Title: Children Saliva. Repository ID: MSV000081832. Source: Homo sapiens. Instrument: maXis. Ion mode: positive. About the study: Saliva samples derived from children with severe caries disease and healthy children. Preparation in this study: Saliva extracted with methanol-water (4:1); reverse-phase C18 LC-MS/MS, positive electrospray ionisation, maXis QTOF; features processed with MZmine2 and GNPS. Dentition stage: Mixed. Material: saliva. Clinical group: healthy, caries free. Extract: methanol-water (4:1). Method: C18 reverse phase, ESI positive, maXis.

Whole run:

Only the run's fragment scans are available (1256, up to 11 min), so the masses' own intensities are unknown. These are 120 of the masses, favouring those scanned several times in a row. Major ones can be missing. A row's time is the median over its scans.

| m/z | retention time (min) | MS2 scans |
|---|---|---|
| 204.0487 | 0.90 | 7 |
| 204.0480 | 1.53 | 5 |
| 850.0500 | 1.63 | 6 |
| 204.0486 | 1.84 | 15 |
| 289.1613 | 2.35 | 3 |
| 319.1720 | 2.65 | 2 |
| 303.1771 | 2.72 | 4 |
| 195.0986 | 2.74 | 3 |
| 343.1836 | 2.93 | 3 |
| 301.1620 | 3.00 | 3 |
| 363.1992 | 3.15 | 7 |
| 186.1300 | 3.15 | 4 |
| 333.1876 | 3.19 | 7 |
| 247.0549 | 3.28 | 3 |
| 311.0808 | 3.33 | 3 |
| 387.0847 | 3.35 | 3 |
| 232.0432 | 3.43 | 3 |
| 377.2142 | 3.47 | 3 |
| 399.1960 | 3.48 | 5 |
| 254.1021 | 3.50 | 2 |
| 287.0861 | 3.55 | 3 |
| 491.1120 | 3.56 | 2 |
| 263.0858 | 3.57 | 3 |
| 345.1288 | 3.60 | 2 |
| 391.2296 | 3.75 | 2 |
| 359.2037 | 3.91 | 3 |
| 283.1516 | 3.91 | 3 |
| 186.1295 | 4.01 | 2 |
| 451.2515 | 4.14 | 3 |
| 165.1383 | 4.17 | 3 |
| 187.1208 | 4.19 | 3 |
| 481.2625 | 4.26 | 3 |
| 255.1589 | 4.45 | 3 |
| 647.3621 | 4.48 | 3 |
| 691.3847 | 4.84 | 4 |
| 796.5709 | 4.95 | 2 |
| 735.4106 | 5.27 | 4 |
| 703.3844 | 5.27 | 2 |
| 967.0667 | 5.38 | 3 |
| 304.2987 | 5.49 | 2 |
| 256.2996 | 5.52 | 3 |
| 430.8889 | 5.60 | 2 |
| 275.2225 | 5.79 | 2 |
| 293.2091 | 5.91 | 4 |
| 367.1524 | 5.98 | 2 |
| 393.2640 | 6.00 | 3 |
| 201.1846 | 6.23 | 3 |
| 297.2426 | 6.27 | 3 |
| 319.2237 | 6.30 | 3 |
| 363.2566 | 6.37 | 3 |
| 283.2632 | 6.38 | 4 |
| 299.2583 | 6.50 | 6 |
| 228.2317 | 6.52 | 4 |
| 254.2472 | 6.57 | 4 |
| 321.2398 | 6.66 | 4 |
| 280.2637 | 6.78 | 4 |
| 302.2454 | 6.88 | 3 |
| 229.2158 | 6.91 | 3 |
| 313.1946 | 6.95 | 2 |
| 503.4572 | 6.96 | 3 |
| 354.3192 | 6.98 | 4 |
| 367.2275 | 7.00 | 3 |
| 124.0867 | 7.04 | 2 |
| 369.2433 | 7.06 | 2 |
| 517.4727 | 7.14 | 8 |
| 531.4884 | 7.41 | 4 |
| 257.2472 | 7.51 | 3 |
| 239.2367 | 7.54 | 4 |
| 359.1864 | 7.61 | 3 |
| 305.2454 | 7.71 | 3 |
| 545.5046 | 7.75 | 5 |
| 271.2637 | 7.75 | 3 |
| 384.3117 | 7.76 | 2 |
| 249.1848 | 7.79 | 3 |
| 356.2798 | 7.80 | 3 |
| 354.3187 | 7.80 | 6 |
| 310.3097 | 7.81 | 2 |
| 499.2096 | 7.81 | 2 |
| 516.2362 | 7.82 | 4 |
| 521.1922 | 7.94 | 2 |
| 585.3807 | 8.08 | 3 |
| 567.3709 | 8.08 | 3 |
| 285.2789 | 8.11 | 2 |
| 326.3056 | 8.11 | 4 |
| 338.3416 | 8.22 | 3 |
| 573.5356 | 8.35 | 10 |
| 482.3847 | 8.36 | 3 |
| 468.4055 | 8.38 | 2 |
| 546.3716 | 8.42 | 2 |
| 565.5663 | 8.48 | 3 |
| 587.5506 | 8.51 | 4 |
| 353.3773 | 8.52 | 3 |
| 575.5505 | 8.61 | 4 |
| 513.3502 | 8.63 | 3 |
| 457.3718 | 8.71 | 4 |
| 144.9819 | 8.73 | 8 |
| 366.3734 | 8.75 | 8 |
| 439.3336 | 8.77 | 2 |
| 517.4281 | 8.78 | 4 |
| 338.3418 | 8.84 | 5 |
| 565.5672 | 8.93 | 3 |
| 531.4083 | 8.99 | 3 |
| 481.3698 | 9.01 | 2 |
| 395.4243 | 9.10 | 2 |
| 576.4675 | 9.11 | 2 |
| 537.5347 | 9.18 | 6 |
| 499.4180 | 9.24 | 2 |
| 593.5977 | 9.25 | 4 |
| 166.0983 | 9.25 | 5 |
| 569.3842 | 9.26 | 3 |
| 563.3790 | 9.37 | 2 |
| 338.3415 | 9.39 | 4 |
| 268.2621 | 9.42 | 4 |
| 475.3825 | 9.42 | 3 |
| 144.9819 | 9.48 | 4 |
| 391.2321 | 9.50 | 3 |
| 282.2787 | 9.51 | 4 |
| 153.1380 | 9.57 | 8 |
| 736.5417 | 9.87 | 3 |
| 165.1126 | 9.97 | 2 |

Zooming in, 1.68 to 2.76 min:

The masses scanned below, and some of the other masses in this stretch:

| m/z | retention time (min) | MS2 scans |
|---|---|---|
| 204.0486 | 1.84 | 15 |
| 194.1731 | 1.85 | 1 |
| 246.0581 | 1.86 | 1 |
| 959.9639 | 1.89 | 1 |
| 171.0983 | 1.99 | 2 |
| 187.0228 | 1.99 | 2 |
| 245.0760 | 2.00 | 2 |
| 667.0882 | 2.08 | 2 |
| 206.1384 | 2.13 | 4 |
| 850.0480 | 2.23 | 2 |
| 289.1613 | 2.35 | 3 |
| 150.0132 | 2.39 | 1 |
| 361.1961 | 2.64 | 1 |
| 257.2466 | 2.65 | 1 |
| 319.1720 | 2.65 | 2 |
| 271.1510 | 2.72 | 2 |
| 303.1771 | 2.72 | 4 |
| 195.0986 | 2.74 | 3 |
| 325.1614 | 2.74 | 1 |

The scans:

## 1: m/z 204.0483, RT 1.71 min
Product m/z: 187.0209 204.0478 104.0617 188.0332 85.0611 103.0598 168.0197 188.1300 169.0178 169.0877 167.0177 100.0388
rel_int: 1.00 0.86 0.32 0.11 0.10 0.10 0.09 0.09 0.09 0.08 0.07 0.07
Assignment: Neutral losses: NH3 to 187.0209. Fragments with one fitting formula: 100.0388 C4H6NO2+. Formula candidates: C11H10NOS+, score 0.41. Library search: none.

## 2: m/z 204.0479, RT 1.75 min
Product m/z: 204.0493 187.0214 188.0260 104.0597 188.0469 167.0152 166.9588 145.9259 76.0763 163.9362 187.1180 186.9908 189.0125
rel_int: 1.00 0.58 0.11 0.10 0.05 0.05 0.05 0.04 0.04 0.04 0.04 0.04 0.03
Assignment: Composition C8H11FNO2S+; not identified further. A better scan would help confirm this. (p = 0.93).
Peak formulas, by exact mass: 187.0214 C8H8FO2S+ | 204.0493 C8H11FNO2S+ precursor

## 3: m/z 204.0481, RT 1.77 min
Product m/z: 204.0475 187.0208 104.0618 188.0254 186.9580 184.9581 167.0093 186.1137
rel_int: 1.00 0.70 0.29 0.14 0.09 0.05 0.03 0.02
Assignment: Neutral losses: NH3 to 187.0208. Formula candidates: C11H10NOS+, score 0.93. Top candidate: [M+H]+ of C11H9NOS. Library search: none.

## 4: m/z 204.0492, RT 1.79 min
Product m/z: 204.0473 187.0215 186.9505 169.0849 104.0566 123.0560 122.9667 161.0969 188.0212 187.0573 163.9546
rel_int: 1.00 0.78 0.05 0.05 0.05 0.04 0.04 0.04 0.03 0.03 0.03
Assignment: Composition C8H11FNO2S+; not identified further. (p = 0.96). Class: Benzene and substituted derivatives. A better scan would help confirm this.
Peak formulas, by exact mass: 187.0215 C8H8FO2S+ | 204.0473 C8H11FNO2S+ precursor

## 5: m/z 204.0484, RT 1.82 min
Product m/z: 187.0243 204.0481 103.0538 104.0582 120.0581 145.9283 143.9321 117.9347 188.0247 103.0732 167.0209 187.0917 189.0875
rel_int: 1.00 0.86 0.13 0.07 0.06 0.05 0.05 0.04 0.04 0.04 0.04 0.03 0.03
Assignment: Composition C8H11FNO2S+; not identified further. A better scan would help confirm this.

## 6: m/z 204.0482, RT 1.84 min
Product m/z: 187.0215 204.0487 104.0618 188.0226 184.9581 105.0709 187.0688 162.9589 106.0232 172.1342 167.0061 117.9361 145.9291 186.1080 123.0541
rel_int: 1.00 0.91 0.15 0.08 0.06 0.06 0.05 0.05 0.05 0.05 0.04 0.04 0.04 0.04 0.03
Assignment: Composition C8H11FNO2S+; not identified further. A better scan would help confirm this. (p = 0.97).
Peak formulas, by exact mass: 104.0618 C8H8+• | 187.0215 C8H8FO2S+ | 204.0487 C8H11FNO2S+ precursor

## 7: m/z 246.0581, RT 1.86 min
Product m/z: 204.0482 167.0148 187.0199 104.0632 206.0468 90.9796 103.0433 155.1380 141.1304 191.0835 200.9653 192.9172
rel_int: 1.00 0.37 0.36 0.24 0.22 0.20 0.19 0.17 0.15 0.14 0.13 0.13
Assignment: Neutral losses: C2H2O to 204.0482. Formula candidates: C13H12NO2S+, score 0.26. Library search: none.

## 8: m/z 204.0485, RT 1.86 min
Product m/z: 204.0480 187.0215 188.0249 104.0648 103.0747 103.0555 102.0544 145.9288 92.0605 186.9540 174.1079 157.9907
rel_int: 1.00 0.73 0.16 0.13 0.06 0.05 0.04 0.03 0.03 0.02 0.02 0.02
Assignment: Composition C8H11FNO2S+; not identified further. A better scan would help confirm this. (p = 0.96).
Peak formulas, by exact mass: 102.0544 C4H8NO2+ | 103.0555 C5H8FO+ | 187.0215 C8H8FO2S+ | 204.0480 C8H11FNO2S+ precursor

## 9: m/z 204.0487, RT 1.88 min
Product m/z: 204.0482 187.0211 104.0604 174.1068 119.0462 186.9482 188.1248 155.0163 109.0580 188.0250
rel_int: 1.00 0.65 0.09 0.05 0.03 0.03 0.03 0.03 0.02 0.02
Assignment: Composition C8H11FNO2S+; not identified further. (p = 0.93). Class: Benzene and substituted derivatives. A better scan would help confirm this.
Peak formulas, by exact mass: 155.0163 C7H7O2S+ | 187.0211 C8H8FO2S+ | 204.0482 C8H11FNO2S+ precursor

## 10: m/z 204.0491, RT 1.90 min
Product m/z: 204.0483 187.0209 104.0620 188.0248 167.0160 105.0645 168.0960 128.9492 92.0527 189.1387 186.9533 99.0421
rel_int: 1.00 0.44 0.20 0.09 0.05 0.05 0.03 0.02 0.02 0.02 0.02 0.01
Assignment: Composition C8H11FNO2S+; not identified further. (p = 0.96). Class: Benzene and substituted derivatives. A better scan would help confirm this.
Peak formulas, by exact mass: 187.0209 C8H8FO2S+ | 204.0483 C8H11FNO2S+ precursor

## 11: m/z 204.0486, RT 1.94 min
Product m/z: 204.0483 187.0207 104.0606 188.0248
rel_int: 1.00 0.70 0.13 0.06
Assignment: Neutral losses: NH3 to 187.0207. Formula candidates: C11H10NOS+, score 0.22. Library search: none.

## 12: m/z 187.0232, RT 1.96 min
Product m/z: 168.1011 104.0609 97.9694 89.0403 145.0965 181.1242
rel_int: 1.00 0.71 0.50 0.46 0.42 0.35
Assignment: Ion formula probably C8H8FO2S+. This ion alone may not settle the call.

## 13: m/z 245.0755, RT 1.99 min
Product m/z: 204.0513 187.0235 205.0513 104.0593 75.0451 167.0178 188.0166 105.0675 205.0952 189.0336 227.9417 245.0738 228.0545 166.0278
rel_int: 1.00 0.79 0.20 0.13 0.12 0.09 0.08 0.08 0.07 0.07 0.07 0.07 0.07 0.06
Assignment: Composition C10H14FN2O2S+; not identified further. This ion alone may not settle the call. Some main peaks are unassigned, so the spectrum may be mixed.

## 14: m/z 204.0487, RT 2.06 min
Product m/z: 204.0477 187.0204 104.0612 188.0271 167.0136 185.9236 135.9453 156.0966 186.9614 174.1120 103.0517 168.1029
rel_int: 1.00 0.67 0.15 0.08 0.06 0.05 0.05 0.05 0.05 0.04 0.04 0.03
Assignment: Formula candidates: C11H10NOS+, score 0.84. Top candidate: [M+H]+ of C11H9NOS. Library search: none.

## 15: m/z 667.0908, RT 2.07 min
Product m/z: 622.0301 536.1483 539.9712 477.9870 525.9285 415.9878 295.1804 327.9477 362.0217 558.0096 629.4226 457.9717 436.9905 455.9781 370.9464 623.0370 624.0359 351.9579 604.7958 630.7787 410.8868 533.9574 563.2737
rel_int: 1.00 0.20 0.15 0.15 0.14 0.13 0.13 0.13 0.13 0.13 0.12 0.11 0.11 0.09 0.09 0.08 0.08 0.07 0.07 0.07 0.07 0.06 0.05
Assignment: Neutral losses: C2H7N to 622.0301. No confident formula. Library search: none.

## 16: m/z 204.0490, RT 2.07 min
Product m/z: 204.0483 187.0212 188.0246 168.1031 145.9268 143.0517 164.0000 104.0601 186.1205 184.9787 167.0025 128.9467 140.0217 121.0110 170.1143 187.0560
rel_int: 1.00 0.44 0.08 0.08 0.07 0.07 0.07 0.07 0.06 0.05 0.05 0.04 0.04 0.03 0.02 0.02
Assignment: Ion formula probably C8H11FNO2S+.

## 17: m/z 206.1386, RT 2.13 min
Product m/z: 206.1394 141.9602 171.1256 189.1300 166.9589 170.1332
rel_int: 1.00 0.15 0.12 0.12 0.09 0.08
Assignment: Ion formula probably C9H20NO4+. A better scan would help confirm this.

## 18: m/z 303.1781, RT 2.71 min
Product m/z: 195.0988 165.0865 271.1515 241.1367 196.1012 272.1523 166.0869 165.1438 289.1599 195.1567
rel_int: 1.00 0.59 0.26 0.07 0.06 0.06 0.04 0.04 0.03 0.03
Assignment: Composition C11H23N6O4+; not identified further. (p = 0.90).
Peak formulas, by exact mass: 165.0865 C5H13N2O4+ | 195.0988 C9H13N3O2+• | 271.1515 C10H19N6O3+

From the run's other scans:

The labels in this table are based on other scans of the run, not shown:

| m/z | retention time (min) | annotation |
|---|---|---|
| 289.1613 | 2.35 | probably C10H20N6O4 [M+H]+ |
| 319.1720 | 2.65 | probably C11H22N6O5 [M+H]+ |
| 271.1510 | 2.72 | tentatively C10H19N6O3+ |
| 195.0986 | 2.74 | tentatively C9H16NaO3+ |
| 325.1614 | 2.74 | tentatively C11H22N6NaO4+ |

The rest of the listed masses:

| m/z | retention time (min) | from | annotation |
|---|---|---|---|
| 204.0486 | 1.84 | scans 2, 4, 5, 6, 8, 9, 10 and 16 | probably C8H11FNO2S+ |
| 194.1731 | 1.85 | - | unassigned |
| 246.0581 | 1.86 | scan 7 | unassigned |
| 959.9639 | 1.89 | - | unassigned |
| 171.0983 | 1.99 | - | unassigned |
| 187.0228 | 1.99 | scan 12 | tentatively C8H8FO2S+ |
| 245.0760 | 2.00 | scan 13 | probably C10H14FN2O2S+ (the spectrum may be mixed) |
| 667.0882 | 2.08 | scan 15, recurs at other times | unassigned (perhaps background, or a peak's tail) |
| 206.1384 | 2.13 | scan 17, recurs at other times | tentatively C9H20NO4+ (perhaps background, or a peak's tail) |
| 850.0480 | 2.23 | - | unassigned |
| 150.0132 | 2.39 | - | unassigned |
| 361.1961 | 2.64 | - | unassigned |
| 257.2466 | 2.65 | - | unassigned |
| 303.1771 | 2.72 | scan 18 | C11H23N6O4+ |